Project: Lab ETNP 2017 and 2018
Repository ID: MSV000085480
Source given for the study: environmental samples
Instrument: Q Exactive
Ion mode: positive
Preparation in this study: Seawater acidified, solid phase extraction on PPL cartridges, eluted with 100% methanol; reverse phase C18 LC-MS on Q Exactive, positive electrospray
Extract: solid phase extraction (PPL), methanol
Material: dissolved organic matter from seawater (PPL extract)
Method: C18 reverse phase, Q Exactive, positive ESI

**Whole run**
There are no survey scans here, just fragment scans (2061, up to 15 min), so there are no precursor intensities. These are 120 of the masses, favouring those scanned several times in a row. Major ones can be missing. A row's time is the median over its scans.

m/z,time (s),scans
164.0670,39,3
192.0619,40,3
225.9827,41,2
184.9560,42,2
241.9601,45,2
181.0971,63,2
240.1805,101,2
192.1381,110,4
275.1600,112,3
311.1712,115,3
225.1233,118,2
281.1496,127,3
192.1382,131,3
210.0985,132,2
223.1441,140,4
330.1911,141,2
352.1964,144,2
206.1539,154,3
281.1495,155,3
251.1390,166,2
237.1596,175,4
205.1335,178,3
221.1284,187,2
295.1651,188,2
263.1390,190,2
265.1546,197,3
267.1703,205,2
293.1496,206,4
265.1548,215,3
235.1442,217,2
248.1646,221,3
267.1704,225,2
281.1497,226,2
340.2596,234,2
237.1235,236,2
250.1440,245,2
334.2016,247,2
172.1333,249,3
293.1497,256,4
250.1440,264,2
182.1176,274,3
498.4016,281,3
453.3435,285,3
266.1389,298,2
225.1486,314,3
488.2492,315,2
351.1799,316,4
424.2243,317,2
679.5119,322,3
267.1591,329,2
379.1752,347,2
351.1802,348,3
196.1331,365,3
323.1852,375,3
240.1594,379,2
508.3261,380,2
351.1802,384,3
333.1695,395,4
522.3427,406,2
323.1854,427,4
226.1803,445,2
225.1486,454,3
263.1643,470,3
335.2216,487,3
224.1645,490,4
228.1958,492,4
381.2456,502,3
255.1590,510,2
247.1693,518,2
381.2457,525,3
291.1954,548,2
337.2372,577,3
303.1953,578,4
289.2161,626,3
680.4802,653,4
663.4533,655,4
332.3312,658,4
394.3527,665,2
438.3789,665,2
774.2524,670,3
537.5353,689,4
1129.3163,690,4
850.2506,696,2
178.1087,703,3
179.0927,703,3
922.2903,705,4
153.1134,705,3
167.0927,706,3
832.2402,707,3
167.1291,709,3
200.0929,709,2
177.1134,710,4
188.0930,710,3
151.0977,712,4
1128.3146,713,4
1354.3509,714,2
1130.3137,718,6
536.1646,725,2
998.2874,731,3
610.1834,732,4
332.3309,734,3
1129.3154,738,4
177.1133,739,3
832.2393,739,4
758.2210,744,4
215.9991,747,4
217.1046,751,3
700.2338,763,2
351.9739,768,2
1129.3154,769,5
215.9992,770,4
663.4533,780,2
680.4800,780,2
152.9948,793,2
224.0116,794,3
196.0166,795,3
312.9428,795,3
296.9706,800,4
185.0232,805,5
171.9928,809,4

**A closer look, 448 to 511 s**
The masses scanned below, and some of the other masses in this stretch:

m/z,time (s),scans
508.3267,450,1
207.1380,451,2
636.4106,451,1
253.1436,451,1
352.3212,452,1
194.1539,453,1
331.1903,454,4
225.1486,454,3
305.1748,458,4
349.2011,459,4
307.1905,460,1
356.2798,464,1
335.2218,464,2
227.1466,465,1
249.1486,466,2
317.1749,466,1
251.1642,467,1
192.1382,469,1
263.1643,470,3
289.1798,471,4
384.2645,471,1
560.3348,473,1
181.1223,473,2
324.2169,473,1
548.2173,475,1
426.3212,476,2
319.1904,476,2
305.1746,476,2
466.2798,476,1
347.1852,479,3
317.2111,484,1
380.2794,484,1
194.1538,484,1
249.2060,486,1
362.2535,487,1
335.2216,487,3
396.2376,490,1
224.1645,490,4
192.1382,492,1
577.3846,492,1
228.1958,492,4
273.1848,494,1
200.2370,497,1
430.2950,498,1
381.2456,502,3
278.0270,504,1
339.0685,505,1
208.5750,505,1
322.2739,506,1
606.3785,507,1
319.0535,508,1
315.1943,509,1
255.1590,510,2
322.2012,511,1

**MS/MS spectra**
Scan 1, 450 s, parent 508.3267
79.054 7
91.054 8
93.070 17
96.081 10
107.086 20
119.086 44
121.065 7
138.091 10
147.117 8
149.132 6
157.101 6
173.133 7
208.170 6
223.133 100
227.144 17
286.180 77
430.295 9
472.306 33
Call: Likely formula C28H45NO7 ([M+H]+, ion C28H46NO7+).
Assigned peaks: 472.306 C28H42NO5+; 430.295 C26H40NO4+; 286.180 C18H24NO2+; 227.144 C16H19O+; 223.133 C13H19O3+; 208.170 C13H22NO+; 173.133 C13H17+; 157.101 C12H13+; 149.132 C11H17+; 147.117 C11H15+; 138.091 C8H12NO+; 121.065 C8H9O+; 119.086 C9H11+; 107.086 C8H11+; 96.081 C6H10N+; 93.070 C7H9+; 91.054 C7H7+; 79.054 C6H7+

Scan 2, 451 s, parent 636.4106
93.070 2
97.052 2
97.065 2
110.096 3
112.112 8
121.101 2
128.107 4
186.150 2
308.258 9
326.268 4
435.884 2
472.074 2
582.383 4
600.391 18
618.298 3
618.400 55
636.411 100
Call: Tentative composition C35H58NO9+. This ion alone may not settle the call.
Assigned peaks: 636.411 precursor; 618.400 C35H56NO8+; 600.391 C35H54NO7+; 308.258 C19H34NO2+; 128.107 C7H14NO+; 121.101 C9H13+; 112.112 C7H14N+; 110.096 C7H12N+

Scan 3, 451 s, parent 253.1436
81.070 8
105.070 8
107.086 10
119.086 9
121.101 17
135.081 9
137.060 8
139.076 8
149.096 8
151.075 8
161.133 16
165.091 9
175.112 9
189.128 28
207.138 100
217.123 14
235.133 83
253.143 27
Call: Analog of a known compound (CC(C(=O)O)=C1CCC2(C)CCC(O)C(C)C2C1=O); mass difference -14.0157, -CH2. (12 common, 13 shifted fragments) Ion C14H21O4+, neutral C14H20O4. Likely change: one CH2 fewer (demethylated form or lower homolog). Treat the relationship as a lead only.
Assigned peaks: 253.143 precursor; 235.133 C14H19O3+; 217.123 C14H17O2+; 207.138 C13H19O2+; 189.128 C13H17O+; 175.112 C12H15O+; 161.133 C12H17+; 149.096 C10H13O+; 135.081 C9H11O+; 121.101 C9H13+; 119.086 C9H11+; 107.086 C8H11+; 105.070 C8H9+; 81.070 C6H9+

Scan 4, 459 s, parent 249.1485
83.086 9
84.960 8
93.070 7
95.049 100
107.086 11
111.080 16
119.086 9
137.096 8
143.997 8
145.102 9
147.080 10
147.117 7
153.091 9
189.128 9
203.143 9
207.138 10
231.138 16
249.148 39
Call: Ion formula C15H21O3+; adduct and structure open.
Assigned peaks: 249.148 precursor; 231.138 C15H19O2+; 207.138 C13H19O2+; 203.143 C14H19O+; 189.128 C13H17O+; 153.091 C9H13O2+; 147.117 C11H15+; 147.080 C10H11O+; 145.102 C11H13+; 137.096 C9H13O+; 119.086 C9H11+; 111.080 C7H11O+; 107.086 C8H11+; 95.049 C6H7O+; 93.070 C7H9+; 83.086 C6H11+

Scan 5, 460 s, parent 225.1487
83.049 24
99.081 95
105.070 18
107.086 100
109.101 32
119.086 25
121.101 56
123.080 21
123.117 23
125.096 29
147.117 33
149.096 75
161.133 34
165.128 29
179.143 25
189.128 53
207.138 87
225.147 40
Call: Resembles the [M+H]+ spectrum of 7-methylidene-10-oxo-4-propan-2-ylundec-5-enoic acid (C=C(C=CC(CCC(=O)O)C(C)C)CCC(C)=O, m/z 253.1798); the precursor differs by -C2H4. 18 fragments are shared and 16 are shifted. Ion C13H21O3+, neutral C13H20O3. Treat the relationship as a lead only.
Assigned peaks: 225.147 precursor; 207.138 C13H19O2+; 189.128 C13H17O+; 165.128 C11H17O+; 161.133 C12H17+; 149.096 C10H13O+; 147.117 C11H15+; 123.080 C8H11O+; 121.101 C9H13+; 119.086 C9H11+; 109.101 C8H13+; 107.086 C8H11+; 105.070 C8H9+; 99.081 C6H11O+; 83.049 C5H7O+

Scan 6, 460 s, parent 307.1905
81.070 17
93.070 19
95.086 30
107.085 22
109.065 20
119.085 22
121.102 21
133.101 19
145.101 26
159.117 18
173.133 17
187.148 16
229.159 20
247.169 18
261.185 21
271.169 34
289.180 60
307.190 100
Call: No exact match. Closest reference: parthenolide, C=C1C(=O)OC2C1CCC(C)=CCCC1(C)OC21 ([M+H]+ 249.1485), shifted by +58.0419 (+C3H6O). 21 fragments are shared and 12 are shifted. So [M+H]+ of C18H26O4. The link is tentative.
Assigned peaks: 307.190 precursor; 289.180 C18H25O3+; 271.169 C18H23O2+; 261.185 C17H25O2+; 247.169 C16H23O2+; 229.159 C16H21O+; 187.148 C14H19+; 159.117 C12H15+; 145.101 C11H13+; 133.101 C10H13+; 121.102 C9H13+; 119.085 C9H11+; 109.065 C7H9O+; 107.085 C8H11+; 95.086 C7H11+; 93.070 C7H9+; 81.070 C6H9+

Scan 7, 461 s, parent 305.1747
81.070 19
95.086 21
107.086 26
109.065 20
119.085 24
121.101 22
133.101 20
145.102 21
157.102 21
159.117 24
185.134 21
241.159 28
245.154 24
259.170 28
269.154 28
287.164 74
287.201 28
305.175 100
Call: Ion formula C18H25O4+; adduct and structure open.
Assigned peaks: 305.175 precursor; 287.164 C18H23O3+; 269.154 C18H21O2+; 259.170 C17H23O2+; 245.154 C16H21O2+; 241.159 C17H21O+; 159.117 C12H15+; 157.102 C12H13+; 145.102 C11H13+; 133.101 C10H13+; 121.101 C9H13+; 119.085 C9H11+; 109.065 C7H9O+; 107.086 C8H11+; 95.086 C7H11+; 81.070 C6H9+

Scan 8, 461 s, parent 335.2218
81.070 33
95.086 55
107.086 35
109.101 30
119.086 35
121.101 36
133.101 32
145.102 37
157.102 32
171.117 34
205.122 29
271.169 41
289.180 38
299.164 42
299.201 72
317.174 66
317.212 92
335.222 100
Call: Ion formula C20H31O4+; adduct and structure open.
Assigned peaks: 335.222 precursor; 317.212 C20H29O3+; 299.201 C20H27O2+; 289.180 C18H25O3+; 271.169 C18H23O2+; 205.122 C13H17O2+; 171.117 C13H15+; 157.102 C12H13+; 145.102 C11H13+; 133.101 C10H13+; 121.101 C9H13+; 119.086 C9H11+; 109.101 C8H13+; 107.086 C8H11+; 95.086 C7H11+; 81.070 C6H9+

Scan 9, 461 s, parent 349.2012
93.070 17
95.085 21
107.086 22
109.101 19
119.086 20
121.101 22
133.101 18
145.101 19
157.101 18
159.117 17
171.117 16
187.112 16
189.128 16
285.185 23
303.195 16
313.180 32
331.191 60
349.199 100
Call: Level 3: related to the [M+H]+ ion of 3,8,12,16-tetramethyl-7,18-dioxatricyclo[13.3.0.06,8]octadeca-2,11,15-trien-17-one, CC1=CCCC2(C)OC2CCC(C)=CC2OC(=O)C(C)=C2CC1, with +O2 (+31.9898 Da). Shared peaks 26, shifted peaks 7. Formula C20H28O5, [M+H]+. Treat the relationship as a lead only.
Assigned peaks: 349.199 precursor; 331.191 C20H27O4+; 313.180 C20H25O3+; 303.195 C19H27O3+; 285.185 C19H25O2+; 189.128 C13H17O+; 171.117 C13H15+; 159.117 C12H15+; 157.101 C12H13+; 145.101 C11H13+; 133.101 C10H13+; 121.101 C9H13+; 119.086 C9H11+; 109.101 C8H13+; 107.086 C8H11+; 95.085 C7H11+; 93.070 C7H9+

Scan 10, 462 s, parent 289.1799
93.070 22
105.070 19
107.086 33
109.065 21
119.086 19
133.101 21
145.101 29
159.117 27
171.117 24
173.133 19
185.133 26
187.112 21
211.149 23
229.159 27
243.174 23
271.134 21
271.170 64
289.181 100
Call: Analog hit: Iloprost | CC#CCC(C)C(O)C=CC1C(O)CC2CC(=CCCCC(=O)O)CC21 | [M+H-H2O]+ | delta -54.0470 | -C4H6. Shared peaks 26, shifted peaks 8. Ion formula C18H25O3+. The link is tentative.
Assigned peaks: 289.181 precursor; 271.170 C18H23O2+; 211.149 C16H19+; 187.112 C13H15O+; 185.133 C14H17+; 171.117 C13H15+; 159.117 C12H15+; 145.101 C11H13+; 133.101 C10H13+; 119.086 C9H11+; 109.065 C7H9O+; 107.086 C8H11+; 105.070 C8H9+; 93.070 C7H9+

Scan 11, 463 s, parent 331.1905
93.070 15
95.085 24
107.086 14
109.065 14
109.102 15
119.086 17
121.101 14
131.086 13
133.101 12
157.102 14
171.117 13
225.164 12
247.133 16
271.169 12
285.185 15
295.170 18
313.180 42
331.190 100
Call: Ion formula C20H27O4+; adduct and structure open.
Assigned peaks: 331.190 precursor; 313.180 C20H25O3+; 295.170 C20H23O2+; 285.185 C19H25O2+; 271.169 C18H23O2+; 247.133 C15H19O3+; 225.164 C17H21+; 171.117 C13H15+; 157.102 C12H13+; 133.101 C10H13+; 131.086 C10H11+; 121.101 C9H13+; 119.086 C9H11+; 109.102 C8H13+; 109.065 C7H9O+; 107.086 C8H11+; 95.085 C7H11+; 93.070 C7H9+

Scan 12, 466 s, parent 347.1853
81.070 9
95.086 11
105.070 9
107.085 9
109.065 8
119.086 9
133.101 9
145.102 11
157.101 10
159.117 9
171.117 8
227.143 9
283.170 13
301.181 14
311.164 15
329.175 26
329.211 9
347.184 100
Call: Ion formula C20H27O5+; adduct and structure open.
Assigned peaks: 347.184 precursor; 329.175 C20H25O4+; 311.164 C20H23O3+; 301.181 C19H25O3+; 283.170 C19H23O2+; 227.143 C16H19O+; 171.117 C13H15+; 159.117 C12H15+; 157.101 C12H13+; 145.102 C11H13+; 133.101 C10H13+; 119.086 C9H11+; 109.065 C7H9O+; 107.085 C8H11+; 105.070 C8H9+; 95.086 C7H11+; 81.070 C6H9+

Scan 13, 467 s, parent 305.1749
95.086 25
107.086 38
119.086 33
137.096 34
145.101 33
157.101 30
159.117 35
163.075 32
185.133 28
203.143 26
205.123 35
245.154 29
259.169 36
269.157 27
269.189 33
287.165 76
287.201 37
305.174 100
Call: Ion formula C18H25O4+; adduct and structure open.
Assigned peaks: 305.174 precursor; 287.165 C18H23O3+; 259.169 C17H23O2+; 245.154 C16H21O2+; 205.123 C13H17O2+; 203.143 C14H19O+; 185.133 C14H17+; 163.075 C10H11O2+; 159.117 C12H15+; 157.101 C12H13+; 145.101 C11H13+; 137.096 C9H13O+; 119.086 C9H11+; 107.086 C8H11+; 95.086 C7H11+

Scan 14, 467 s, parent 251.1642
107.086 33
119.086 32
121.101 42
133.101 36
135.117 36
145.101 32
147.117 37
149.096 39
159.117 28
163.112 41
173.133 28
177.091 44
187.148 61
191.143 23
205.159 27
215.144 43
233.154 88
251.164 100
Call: Level 3: related to the [M+H]+ ion of Damsin, C=C1C(=O)OC2C1CCC(C)C1CCC(=O)C12C, with +H2 (+2.0157 Da). (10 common, 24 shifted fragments) Likely C15H22O3, observed as [M+H]+. Likely change: two more hydrogens (a reduced form). The scaffold is a hypothesis.
Assigned peaks: 251.164 precursor; 233.154 C15H21O2+; 215.144 C15H19O+; 205.159 C14H21O+; 191.143 C13H19O+; 187.148 C14H19+; 177.091 C11H13O2+; 173.133 C13H17+; 163.112 C11H15O+; 159.117 C12H15+; 149.096 C10H13O+; 147.117 C11H15+; 145.101 C11H13+; 135.117 C10H15+; 133.101 C10H13+; 121.101 C9H13+; 119.086 C9H11+; 107.086 C8H11+

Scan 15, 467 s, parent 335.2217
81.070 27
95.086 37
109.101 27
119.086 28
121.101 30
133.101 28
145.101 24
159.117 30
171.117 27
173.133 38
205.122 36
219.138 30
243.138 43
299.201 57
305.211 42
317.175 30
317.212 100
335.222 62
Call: Likely formula C20H30O4 ([M+H]+, ion C20H31O4+).
Assigned peaks: 335.222 precursor; 317.212 C20H29O3+; 305.211 C19H29O3+; 299.201 C20H27O2+; 219.138 C14H19O2+; 205.122 C13H17O2+; 173.133 C13H17+; 171.117 C13H15+; 159.117 C12H15+; 145.101 C11H13+; 133.101 C10H13+; 121.101 C9H13+; 119.086 C9H11+; 109.101 C8H13+; 95.086 C7H11+; 81.070 C6H9+

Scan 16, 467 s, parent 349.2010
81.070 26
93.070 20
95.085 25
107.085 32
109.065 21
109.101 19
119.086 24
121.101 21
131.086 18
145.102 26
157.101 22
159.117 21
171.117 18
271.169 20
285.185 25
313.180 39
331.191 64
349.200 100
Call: Ion formula C20H29O5+; adduct and structure open.
Assigned peaks: 349.200 precursor; 331.191 C20H27O4+; 313.180 C20H25O3+; 285.185 C19H25O2+; 271.169 C18H23O2+; 171.117 C13H15+; 159.117 C12H15+; 157.101 C12H13+; 145.102 C11H13+; 131.086 C10H11+; 121.101 C9H13+; 119.086 C9H11+; 109.101 C8H13+; 109.065 C7H9O+; 107.085 C8H11+; 95.085 C7H11+; 93.070 C7H9+; 81.070 C6H9+

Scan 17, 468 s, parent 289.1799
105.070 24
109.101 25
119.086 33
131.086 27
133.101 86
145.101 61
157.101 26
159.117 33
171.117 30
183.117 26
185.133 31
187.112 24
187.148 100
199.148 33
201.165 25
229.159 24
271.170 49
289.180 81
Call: Ion formula C18H25O3+; adduct and structure open.
Assigned peaks: 289.180 precursor; 271.170 C18H23O2+; 229.159 C16H21O+; 201.165 C15H21+; 199.148 C15H19+; 187.148 C14H19+; 187.112 C13H15O+; 185.133 C14H17+; 183.117 C14H15+; 171.117 C13H15+; 159.117 C12H15+; 157.101 C12H13+; 145.101 C11H13+; 133.101 C10H13+; 131.086 C10H11+; 119.086 C9H11+; 109.101 C8H13+; 105.070 C8H9+

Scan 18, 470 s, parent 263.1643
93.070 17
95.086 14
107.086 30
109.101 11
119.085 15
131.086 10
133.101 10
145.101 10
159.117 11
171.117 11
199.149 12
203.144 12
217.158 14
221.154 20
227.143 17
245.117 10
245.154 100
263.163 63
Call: Ion formula C16H23O3+; adduct and structure open.
Assigned peaks: 263.163 precursor; 245.154 C16H21O2+; 227.143 C16H19O+; 221.154 C14H21O2+; 217.158 C15H21O+; 203.144 C14H19O+; 199.149 C15H19+; 171.117 C13H15+; 159.117 C12H15+; 145.101 C11H13+; 133.101 C10H13+; 131.086 C10H11+; 119.085 C9H11+; 109.101 C8H13+; 107.086 C8H11+; 95.086 C7H11+; 93.070 C7H9+

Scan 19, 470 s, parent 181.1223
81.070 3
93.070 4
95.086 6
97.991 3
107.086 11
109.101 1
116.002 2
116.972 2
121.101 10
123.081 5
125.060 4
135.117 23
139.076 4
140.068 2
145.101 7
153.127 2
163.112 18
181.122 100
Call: [M+H]+ of Dihydroactinidiolide (C11H16O2); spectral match. CC1(C)CCCC2(C)OC(=O)C=C12. Class: Organoheterocyclic compounds / Benzofurans.
Assigned peaks: 181.122 precursor; 163.112 C11H15O+; 153.127 C10H17O+; 145.101 C11H13+; 139.076 C8H11O2+; 135.117 C10H15+; 125.060 C7H9O2+; 123.081 C8H11O+; 121.101 C9H13+; 109.101 C8H13+; 107.086 C8H11+; 95.086 C7H11+; 93.070 C7H9+; 81.070 C6H9+

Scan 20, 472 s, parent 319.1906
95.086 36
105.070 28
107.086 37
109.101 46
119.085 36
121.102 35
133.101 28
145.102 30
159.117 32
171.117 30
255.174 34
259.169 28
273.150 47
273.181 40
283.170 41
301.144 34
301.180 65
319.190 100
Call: Ion formula C19H27O4+; adduct and structure open.
Assigned peaks: 319.190 precursor; 301.180 C19H25O3+; 283.170 C19H23O2+; 259.169 C17H23O2+; 255.174 C18H23O+; 171.117 C13H15+; 159.117 C12H15+; 145.102 C11H13+; 133.101 C10H13+; 121.102 C9H13+; 119.085 C9H11+; 109.101 C8H13+; 107.086 C8H11+; 105.070 C8H9+; 95.086 C7H11+

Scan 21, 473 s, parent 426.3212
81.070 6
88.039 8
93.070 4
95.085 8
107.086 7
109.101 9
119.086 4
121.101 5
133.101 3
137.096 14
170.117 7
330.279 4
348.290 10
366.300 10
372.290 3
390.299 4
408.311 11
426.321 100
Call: Ion formula C24H44NO5+; adduct and structure open.
Assigned peaks: 426.321 precursor; 408.311 C24H42NO4+; 390.299 C24H40NO3+; 372.290 C24H38NO2+; 366.300 C22H40NO3+; 348.290 C22H38NO2+; 330.279 C22H36NO+; 170.117 C9H16NO2+; 137.096 C9H13O+; 133.101 C10H13+; 121.101 C9H13+; 119.086 C9H11+; 109.101 C8H13+; 107.086 C8H11+; 95.085 C7H11+; 93.070 C7H9+; 88.039 C3H6NO2+; 81.070 C6H9+

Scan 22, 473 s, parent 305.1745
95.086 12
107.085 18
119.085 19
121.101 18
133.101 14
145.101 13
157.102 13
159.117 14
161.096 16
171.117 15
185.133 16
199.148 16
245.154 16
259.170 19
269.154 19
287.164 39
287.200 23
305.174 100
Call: Ion formula C18H25O4+; adduct and structure open.
Assigned peaks: 305.174 precursor; 287.164 C18H23O3+; 269.154 C18H21O2+; 259.170 C17H23O2+; 245.154 C16H21O2+; 199.148 C15H19+; 185.133 C14H17+; 171.117 C13H15+; 161.096 C11H13O+; 159.117 C12H15+; 157.102 C12H13+; 145.101 C11H13+; 133.101 C10H13+; 121.101 C9H13+; 119.085 C9H11+; 107.085 C8H11+; 95.086 C7H11+

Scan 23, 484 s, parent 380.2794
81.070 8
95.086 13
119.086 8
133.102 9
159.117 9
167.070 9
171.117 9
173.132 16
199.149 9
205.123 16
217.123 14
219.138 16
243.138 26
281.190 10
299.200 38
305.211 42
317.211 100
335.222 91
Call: Likely formula C22H34O4 ([M+NH4]+, ion C22H38NO4+).
Assigned peaks: 335.222 C20H31O4+; 317.211 C20H29O3+; 305.211 C19H29O3+; 299.200 C20H27O2+; 281.190 C20H25O+; 219.138 C14H19O2+; 205.123 C13H17O2+; 199.149 C15H19+; 173.132 C13H17+; 171.117 C13H15+; 167.070 C9H11O3+; 159.117 C12H15+; 133.102 C10H13+; 119.086 C9H11+; 95.086 C7H11+; 81.070 C6H9+

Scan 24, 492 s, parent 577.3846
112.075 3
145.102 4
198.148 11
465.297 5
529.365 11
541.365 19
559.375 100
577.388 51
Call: Tentative composition C32H53N2O7+.
Assigned peaks: 577.388 precursor; 559.375 C32H51N2O6+; 541.365 C32H49N2O5+; 529.365 C31H49N2O5+; 465.297 C25H41N2O6+; 198.148 C11H20NO2+

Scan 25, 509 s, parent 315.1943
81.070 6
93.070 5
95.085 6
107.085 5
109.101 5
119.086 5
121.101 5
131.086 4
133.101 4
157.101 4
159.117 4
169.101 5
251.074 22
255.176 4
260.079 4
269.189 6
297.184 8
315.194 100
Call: Tentative composition C20H27O3+. A better scan would help confirm this.
Assigned peaks: 315.194 precursor; 297.184 C20H25O2+; 269.189 C19H25O+; 169.101 C13H13+; 159.117 C12H15+; 157.101 C12H13+; 133.101 C10H13+; 131.086 C10H11+; 121.101 C9H13+; 119.086 C9H11+; 109.101 C8H13+; 107.085 C8H11+; 95.085 C7H11+; 93.070 C7H9+; 81.070 C6H9+

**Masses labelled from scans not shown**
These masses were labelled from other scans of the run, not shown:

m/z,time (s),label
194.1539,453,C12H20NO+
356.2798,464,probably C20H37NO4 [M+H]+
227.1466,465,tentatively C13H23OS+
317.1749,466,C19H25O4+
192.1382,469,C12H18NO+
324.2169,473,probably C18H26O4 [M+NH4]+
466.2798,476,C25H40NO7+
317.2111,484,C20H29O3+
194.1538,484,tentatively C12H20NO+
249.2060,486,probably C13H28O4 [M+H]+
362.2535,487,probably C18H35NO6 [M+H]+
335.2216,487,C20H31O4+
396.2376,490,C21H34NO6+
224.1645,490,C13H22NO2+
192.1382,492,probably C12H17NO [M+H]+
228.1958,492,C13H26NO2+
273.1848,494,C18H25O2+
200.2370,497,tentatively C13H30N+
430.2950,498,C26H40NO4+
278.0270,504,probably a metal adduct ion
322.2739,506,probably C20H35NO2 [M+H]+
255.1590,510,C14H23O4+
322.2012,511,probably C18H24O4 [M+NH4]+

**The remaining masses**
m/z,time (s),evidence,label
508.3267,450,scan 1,probably C28H45NO7 [M+H]+
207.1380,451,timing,probably [M+H-H2O]+ of the molecule that gives 225.1486 (C13H20O3)
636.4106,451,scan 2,tentatively C35H58NO9+
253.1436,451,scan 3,C14H21O4+
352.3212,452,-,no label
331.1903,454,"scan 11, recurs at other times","C20H27O4+ (perhaps background, or a peak's tail)"
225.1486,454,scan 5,probably C13H20O3 [M+H]+
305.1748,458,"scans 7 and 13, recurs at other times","C18H25O4+ (perhaps background, or a peak's tail)"
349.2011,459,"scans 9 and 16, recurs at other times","probably C20H28O5 [M+H]+ (perhaps background, or a peak's tail)"
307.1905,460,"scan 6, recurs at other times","probably C18H26O4 [M+H]+ (perhaps background, or a peak's tail)"
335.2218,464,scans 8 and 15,probably C20H30O4 [M+H]+
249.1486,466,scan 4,C15H21O3+
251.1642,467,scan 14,probably C15H22O3 [M+H]+
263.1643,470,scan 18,C16H23O3+
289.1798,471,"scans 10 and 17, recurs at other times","C18H25O3+ (perhaps background, or a peak's tail)"
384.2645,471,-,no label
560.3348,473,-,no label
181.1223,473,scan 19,"putatively Dihydroactinidiolide, C11H16O2 [M+H]+"
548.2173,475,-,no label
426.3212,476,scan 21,C24H44NO5+
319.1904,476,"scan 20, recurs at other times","C19H27O4+ (perhaps background, or a peak's tail)"
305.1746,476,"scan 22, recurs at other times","C18H25O4+ (perhaps background, or a peak's tail)"
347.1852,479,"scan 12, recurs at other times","C20H27O5+ (perhaps background, or a peak's tail)"
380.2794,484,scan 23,probably C22H34O4 [M+NH4]+
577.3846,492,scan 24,tentatively C32H53N2O7+
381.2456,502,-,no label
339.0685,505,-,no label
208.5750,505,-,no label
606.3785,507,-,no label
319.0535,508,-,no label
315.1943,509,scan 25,tentatively C20H27O3+

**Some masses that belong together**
- At 454 s, 2 masses probably come from one molecule, C13H20O3: 225.1486 [M+H]+ and 207.1380 [M+H-H2O]+.